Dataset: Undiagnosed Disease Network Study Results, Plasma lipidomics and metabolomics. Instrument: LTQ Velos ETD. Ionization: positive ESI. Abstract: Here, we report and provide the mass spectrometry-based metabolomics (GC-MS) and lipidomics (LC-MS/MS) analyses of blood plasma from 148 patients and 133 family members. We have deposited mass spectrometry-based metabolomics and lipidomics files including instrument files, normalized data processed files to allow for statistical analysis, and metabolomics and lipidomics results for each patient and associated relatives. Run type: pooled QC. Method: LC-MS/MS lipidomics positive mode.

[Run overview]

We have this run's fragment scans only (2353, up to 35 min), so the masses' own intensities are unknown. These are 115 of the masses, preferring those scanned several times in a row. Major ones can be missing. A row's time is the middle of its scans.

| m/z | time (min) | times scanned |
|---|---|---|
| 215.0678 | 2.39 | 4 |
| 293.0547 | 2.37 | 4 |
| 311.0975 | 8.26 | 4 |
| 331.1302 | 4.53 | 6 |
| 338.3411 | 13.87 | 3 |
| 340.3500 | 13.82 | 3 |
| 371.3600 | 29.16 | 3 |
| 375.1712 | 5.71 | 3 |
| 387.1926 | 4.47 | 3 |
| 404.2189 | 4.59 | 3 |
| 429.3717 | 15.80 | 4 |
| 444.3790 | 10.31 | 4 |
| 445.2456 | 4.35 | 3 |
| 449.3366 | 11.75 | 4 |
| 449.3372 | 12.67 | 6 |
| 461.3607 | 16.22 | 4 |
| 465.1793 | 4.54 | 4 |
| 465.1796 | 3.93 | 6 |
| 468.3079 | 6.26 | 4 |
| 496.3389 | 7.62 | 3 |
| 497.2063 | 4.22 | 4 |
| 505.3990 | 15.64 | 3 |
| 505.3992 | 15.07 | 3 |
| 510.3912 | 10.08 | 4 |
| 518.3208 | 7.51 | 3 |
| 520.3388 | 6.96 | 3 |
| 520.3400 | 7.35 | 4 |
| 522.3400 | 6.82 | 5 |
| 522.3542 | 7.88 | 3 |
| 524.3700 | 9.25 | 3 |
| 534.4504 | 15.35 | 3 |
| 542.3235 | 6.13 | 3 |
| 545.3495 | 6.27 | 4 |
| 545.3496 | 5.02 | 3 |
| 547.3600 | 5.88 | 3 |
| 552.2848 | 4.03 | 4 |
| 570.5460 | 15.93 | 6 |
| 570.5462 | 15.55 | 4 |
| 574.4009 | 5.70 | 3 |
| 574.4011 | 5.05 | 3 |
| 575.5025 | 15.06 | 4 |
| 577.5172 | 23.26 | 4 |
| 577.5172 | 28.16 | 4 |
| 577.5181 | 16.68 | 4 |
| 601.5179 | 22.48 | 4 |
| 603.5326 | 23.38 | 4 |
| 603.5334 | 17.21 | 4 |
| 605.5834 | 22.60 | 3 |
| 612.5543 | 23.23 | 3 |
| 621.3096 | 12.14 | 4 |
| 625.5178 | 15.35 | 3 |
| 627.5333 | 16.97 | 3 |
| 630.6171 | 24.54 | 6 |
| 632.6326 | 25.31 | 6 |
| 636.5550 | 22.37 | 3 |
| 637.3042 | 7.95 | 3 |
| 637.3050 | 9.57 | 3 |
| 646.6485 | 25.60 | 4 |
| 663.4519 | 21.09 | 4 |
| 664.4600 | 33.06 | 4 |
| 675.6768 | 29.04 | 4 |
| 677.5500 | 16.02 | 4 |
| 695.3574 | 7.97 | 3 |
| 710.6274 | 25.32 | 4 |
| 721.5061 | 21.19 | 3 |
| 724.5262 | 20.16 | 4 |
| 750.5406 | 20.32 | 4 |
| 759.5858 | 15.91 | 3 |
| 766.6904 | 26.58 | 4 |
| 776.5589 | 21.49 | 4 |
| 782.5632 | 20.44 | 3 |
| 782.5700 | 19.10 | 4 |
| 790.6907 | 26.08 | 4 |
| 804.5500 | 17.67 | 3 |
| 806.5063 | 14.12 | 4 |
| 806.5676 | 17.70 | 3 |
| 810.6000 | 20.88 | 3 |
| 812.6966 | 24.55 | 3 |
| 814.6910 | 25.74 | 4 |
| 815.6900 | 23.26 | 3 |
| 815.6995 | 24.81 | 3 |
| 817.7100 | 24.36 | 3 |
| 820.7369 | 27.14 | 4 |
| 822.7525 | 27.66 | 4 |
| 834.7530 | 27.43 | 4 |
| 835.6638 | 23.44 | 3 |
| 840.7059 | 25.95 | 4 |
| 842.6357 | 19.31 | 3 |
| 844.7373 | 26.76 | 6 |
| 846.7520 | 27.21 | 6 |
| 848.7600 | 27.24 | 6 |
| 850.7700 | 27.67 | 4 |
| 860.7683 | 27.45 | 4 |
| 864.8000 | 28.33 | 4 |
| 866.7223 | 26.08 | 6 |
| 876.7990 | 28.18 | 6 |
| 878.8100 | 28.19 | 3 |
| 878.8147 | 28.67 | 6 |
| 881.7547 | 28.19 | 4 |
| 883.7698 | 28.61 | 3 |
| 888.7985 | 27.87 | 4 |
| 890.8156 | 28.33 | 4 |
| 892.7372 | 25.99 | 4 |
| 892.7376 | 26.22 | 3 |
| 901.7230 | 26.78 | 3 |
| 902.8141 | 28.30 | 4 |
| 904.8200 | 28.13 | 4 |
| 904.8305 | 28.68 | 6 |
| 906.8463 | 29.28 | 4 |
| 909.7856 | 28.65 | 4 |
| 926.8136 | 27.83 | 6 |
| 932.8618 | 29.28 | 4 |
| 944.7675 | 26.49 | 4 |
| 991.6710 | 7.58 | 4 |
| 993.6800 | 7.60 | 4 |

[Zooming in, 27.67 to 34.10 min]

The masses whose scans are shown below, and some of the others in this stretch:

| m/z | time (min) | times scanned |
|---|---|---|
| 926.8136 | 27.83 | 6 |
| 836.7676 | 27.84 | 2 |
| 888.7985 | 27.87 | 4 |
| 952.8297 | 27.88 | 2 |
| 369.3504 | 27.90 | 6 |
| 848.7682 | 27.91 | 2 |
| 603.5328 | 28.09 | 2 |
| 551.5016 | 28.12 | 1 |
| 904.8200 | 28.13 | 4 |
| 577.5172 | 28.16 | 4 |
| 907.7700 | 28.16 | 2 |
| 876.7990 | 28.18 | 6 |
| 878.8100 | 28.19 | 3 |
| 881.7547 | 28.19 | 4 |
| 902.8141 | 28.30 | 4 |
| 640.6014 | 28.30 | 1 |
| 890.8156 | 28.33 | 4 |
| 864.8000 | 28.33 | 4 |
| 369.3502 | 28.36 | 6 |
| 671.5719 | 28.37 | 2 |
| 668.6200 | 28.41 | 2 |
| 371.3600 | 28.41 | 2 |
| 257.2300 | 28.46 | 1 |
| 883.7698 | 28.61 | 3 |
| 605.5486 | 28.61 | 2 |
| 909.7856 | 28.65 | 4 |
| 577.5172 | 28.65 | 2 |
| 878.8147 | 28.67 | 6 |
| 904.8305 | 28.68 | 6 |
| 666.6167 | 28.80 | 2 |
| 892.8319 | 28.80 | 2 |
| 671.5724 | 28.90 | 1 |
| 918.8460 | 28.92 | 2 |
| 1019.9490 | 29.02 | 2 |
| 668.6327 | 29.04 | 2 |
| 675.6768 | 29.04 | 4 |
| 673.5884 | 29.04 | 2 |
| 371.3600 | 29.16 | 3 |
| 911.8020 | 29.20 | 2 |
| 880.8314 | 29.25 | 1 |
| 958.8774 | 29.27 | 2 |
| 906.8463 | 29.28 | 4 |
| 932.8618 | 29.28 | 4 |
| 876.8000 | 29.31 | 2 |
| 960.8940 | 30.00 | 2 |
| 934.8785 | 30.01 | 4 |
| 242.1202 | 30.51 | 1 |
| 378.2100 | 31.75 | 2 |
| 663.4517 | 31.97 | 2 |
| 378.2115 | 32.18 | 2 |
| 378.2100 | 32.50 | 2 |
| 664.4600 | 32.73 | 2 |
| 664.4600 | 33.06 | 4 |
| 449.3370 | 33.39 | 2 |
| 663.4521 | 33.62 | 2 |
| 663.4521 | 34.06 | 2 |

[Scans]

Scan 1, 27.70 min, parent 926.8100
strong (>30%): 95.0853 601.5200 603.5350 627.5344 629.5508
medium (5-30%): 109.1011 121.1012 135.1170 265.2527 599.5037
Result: Best ion formula, uncertain: C59H108NO6+.
Peak formulas, by exact mass:
95.0853: C7H11+
109.1011: C8H13+
121.1012: C9H13+
135.1170: C10H15+
265.2527: C18H33O+
599.5037: C39H67O4+
601.5200: C39H69O4+
603.5350: C39H71O4+
627.5344: C41H71O4+
629.5508: C41H73O4+

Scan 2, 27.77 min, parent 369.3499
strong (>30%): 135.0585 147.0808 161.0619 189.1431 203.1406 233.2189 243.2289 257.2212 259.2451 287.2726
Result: Best ion formula, uncertain: C27H45+. This scan alone may not settle the call. Some main peaks are unassigned, so the spectrum may be mixed.

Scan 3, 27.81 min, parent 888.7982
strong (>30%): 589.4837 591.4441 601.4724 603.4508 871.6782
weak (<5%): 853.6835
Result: Best ion formula, uncertain: C56H106NO6+. This scan alone may not settle the call.

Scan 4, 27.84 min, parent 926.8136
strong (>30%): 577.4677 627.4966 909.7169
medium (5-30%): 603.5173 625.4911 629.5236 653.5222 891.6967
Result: Composition C59H108NO6+; not identified further. This scan alone may not settle the call. Some main peaks are unassigned, so the spectrum may be mixed.

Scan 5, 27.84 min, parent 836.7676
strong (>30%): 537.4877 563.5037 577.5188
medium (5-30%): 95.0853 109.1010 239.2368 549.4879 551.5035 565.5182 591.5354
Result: [M+NH4]+ of TG 49:1, C52H98O6 (rule-based lipid annotation). Only the total of carbons and double bonds is known.
Peak formulas, by exact mass:
95.0853: C7H11+
109.1010: C8H13+
239.2368: C16H31O+
537.4877: C34H65O4+
549.4879: C35H65O4+
551.5035: C35H67O4+
563.5037: C36H67O4+
565.5182: C36H69O4+
577.5188: C37H69O4+
591.5354: C38H71O4+

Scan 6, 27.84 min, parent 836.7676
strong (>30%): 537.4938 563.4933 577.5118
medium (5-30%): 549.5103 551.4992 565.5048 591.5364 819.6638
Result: Composition C52H102NO6+; not identified further. This scan alone may not settle the call.

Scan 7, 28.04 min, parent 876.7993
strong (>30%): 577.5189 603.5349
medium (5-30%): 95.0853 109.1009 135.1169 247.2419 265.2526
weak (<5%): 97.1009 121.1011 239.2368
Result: Lipid: TG 52:2 (C55H102O6, [M+NH4]+).
Peak formulas, by exact mass:
95.0853: C7H11+
97.1009: C7H13+
109.1009: C8H13+
121.1011: C9H13+
135.1169: C10H15+
239.2368: C16H31O+
247.2419: C18H31+
265.2526: C18H33O+
577.5189: C37H69O4+
603.5349: C39H71O4+

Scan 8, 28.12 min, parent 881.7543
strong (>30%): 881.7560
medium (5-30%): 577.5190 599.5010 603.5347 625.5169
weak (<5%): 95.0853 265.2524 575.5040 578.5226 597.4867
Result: Elutes with scan 7, and together they fit one molecule, C55H102O6, as [M+NH4]+ there and [M+Na]+ here. The ion is then C55H102NaO6+.
Peak formulas, by exact mass:
95.0853: C7H11+
265.2524: C18H33O+
575.5040: C37H67O4+
577.5190: C37H69O4+
597.4867: C37H66NaO4+
603.5347: C39H71O4+
625.5169: C39H70NaO4+
881.7560: C55H102NaO6+ precursor

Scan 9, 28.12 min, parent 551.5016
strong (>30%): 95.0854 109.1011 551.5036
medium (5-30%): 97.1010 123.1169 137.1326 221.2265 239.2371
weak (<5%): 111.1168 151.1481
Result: Composition C35H67O4+; not identified further. Likely class: Glycerolipids.
Peak formulas, by exact mass:
95.0854: C7H11+
97.1010: C7H13+
109.1011: C8H13+
111.1168: C8H15+
123.1169: C9H15+
137.1326: C10H17+
151.1481: C11H19+
221.2265: C16H29+
239.2371: C16H31O+
551.5036: C35H67O4+ precursor

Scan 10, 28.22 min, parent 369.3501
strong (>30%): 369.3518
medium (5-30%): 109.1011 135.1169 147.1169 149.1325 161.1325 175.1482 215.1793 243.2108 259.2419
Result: Composition C27H45+; not identified further. Likely class: Steroids and steroid derivatives.
Peak formulas, by exact mass:
109.1011: C8H13+
135.1169: C10H15+
147.1169: C11H15+
149.1325: C11H17+
161.1325: C12H17+
175.1482: C13H19+
215.1793: C16H23+
243.2108: C18H27+
259.2419: C19H31+
369.3518: C27H45+ precursor

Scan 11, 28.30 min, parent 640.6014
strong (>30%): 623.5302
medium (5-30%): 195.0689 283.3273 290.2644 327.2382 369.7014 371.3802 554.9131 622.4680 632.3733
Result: Best ion formula, uncertain: C43H78NO2+. This scan alone may not settle the call. Some main peaks are unassigned, so the spectrum may be mixed.

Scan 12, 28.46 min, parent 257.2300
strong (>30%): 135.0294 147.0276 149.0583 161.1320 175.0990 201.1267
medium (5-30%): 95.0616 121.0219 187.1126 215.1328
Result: Unassigned.

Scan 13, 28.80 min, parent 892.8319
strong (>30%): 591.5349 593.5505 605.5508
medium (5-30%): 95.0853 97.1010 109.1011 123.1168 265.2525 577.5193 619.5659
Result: [M+NH4]+ of TG 53:1, C56H106O6 (rule-based lipid annotation).
Peak formulas, by exact mass:
95.0853: C7H11+
97.1010: C7H13+
109.1011: C8H13+
123.1168: C9H15+
265.2525: C18H33O+
577.5193: C37H69O4+
591.5349: C38H71O4+
593.5505: C38H73O4+
605.5508: C39H73O4+
619.5659: C40H75O4+

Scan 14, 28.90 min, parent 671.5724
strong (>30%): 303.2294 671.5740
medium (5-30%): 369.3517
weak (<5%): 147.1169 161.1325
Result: C45H76O2, [M+Na]+: CE 18:2 or an isomer (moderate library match). Class: cholesteryl ester.
Peak formulas, by exact mass:
161.1325: C12H17+
303.2294: C18H32NaO2+
369.3517: C27H45+
671.5740: C45H76NaO2+ precursor

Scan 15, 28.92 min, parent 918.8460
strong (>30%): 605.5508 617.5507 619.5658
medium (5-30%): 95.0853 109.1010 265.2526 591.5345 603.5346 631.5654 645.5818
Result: triacylglycerol; TG 55:2; C58H108O6; [M+NH4]+.
Peak formulas, by exact mass:
95.0853: C7H11+
109.1010: C8H13+
265.2526: C18H33O+
591.5345: C38H71O4+
603.5346: C39H71O4+
605.5508: C39H73O4+
617.5507: C40H73O4+
619.5658: C40H75O4+
631.5654: C41H75O4+
645.5818: C42H77O4+

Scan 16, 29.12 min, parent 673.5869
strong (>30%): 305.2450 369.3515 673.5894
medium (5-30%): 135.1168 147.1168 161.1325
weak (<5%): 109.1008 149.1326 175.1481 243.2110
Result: Likely formula C45H78O2 ([M+Na]+, ion C45H78NaO2+). Likely class: Steroids and steroid derivatives.
Peak formulas, by exact mass:
109.1008: C8H13+
135.1168: C10H15+
147.1168: C11H15+
149.1326: C11H17+
161.1325: C12H17+
175.1481: C13H19+
243.2110: C18H27+
305.2450: C18H34NaO2+
369.3515: C27H45+
673.5894: C45H78NaO2+ precursor

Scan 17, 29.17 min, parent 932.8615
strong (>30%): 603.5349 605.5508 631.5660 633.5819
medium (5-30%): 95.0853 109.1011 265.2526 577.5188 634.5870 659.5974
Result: [M+NH4]+ of TG 56:2, C59H110O6 (rule-based lipid annotation).
Peak formulas, by exact mass:
95.0853: C7H11+
109.1011: C8H13+
265.2526: C18H33O+
577.5188: C37H69O4+
603.5349: C39H71O4+
605.5508: C39H73O4+
631.5660: C41H75O4+
633.5819: C41H77O4+
659.5974: C43H79O4+

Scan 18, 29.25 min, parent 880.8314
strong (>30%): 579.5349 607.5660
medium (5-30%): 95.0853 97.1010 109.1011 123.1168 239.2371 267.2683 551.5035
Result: Level 3: TG 52:0 | C55H106O6 | [M+NH4]+. Only the total of carbons and double bonds is known.
Peak formulas, by exact mass:
95.0853: C7H11+
97.1010: C7H13+
109.1011: C8H13+
123.1168: C9H15+
239.2371: C16H31O+
267.2683: C18H35O+
551.5035: C35H67O4+
579.5349: C37H71O4+
607.5660: C39H75O4+

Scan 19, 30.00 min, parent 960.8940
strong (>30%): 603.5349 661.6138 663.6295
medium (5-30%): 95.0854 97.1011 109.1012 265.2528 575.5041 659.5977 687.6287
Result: triacylglycerol; TG 58:2; C61H114O6; [M+NH4]+. Only the total of carbons and double bonds is known.
Peak formulas, by exact mass:
95.0854: C7H11+
97.1011: C7H13+
109.1012: C8H13+
265.2528: C18H33O+
575.5041: C37H67O4+
603.5349: C39H71O4+
659.5977: C43H79O4+
661.6138: C43H81O4+
663.6295: C43H83O4+
687.6287: C45H83O4+

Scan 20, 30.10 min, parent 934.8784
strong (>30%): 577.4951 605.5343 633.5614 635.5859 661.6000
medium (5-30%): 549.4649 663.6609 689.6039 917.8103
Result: Composition C59H116NO6+; not identified further.

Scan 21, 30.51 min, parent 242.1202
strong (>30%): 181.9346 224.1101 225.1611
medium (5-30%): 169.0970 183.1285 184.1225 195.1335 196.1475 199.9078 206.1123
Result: Losses from the precursor: H2O to 224.1101.

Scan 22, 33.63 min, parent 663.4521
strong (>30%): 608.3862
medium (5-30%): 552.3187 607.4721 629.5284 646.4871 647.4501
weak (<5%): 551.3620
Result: Composition C42H64O4P+; not identified further. This scan alone may not settle the call. Some main peaks are unassigned, so the spectrum may be mixed.

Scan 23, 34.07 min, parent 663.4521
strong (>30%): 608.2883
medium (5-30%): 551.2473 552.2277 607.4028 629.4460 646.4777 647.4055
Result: Composition C42H64O4P+; not identified further. This scan alone may not settle the call. Some main peaks are unassigned, so the spectrum may be mixed.

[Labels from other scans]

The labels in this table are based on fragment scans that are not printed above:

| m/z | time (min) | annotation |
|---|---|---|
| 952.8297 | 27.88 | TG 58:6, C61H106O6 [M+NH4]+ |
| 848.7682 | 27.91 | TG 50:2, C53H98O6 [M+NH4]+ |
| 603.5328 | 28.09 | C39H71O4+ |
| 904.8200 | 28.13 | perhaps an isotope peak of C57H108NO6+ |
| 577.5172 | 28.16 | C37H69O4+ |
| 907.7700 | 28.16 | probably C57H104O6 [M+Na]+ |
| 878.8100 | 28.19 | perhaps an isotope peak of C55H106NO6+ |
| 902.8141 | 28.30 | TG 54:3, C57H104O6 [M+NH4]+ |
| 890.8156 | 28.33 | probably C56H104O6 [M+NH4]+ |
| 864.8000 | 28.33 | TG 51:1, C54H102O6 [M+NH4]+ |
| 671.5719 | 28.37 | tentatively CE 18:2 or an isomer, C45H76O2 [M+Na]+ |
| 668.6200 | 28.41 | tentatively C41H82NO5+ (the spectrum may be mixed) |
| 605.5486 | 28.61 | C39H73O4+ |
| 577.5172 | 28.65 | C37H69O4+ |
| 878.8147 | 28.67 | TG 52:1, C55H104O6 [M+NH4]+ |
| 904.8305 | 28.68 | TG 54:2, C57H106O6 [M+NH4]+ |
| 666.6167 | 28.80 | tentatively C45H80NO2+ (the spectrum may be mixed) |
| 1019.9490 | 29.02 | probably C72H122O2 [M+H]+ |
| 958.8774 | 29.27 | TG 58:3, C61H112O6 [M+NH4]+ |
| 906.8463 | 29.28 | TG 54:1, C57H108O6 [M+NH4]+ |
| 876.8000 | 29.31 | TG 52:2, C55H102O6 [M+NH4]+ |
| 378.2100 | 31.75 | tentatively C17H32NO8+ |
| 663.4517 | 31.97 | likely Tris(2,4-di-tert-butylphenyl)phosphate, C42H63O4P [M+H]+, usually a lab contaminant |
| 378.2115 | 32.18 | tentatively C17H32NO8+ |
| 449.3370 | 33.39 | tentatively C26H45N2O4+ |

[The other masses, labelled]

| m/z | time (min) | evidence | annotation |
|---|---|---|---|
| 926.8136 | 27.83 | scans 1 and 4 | tentatively C59H108NO6+ |
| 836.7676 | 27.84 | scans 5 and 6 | TG 49:1, C52H98O6 [M+NH4]+ |
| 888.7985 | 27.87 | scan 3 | tentatively C56H106NO6+ |
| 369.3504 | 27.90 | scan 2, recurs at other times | tentatively C27H45+ (the spectrum may be mixed) (perhaps background, or a peak's tail) |
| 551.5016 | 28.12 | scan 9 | C35H67O4+ |
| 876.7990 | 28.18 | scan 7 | TG 52:2, C55H102O6 [M+NH4]+ |
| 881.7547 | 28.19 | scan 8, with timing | probably [M+Na]+ of the molecule that gives 876.7990 (TG 52:2) |
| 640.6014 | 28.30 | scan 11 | tentatively C43H78NO2+ (the spectrum may be mixed) |
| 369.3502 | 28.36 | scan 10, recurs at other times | C27H45+ (perhaps background, or a peak's tail) |
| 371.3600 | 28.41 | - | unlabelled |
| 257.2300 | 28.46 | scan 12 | unlabelled |
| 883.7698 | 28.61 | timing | probably [M+Na]+ of the molecule that gives 878.8147 (TG 52:1) |
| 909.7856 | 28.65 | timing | probably [M+Na]+ of the molecule that gives 904.8305 (TG 54:2) |
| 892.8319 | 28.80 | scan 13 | TG 53:1, C56H106O6 [M+NH4]+ |
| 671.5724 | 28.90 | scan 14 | tentatively CE 18:2 or an isomer, C45H76O2 [M+Na]+ |
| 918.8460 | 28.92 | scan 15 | TG 55:2, C58H108O6 [M+NH4]+ |
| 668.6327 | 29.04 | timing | probably [M+NH4]+ of the molecule that gives 673.5884 (C45H78O2) |
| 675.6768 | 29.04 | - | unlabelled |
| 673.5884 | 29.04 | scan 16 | probably C45H78O2 [M+Na]+ |
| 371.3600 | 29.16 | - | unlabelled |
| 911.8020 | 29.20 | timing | probably [M+Na]+ of the molecule that gives 906.8463 (TG 54:1) |
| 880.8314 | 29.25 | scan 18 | TG 52:0, C55H106O6 [M+NH4]+ |
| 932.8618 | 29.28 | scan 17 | TG 56:2, C59H110O6 [M+NH4]+ |
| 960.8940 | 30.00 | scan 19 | TG 58:2, C61H114O6 [M+NH4]+ |
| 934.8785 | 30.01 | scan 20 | probably C59H116NO6+ |
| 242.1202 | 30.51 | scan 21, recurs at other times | unlabelled (perhaps background, or a peak's tail) |
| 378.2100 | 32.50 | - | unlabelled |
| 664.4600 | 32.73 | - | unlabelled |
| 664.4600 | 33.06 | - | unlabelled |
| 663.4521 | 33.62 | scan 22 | probably C42H64O4P+ (the spectrum may be mixed) |
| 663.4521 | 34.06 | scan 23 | probably C42H64O4P+ (the spectrum may be mixed) |

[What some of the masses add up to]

- At 28.18 min, 2 masses probably come from one molecule, TG 52:2 (C55H102O6): 876.7990 [M+NH4]+ and 881.7547 [M+Na]+.
- At 28.67 min, 2 masses probably come from one molecule, TG 52:1 (C55H104O6): 878.8147 [M+NH4]+ and 883.7698 [M+Na]+.
- At 28.68 min, 2 masses probably come from one molecule, TG 54:2 (C57H106O6): 904.8305 [M+NH4]+ and 909.7856 [M+Na]+.
- At 29.04 min, 2 masses probably come from one molecule, C45H78O2: 673.5884 [M+Na]+ and 668.6327 [M+NH4]+.
- At 29.28 min, 2 masses probably come from one molecule, TG 54:1 (C57H108O6): 906.8463 [M+NH4]+ and 911.8020 [M+Na]+.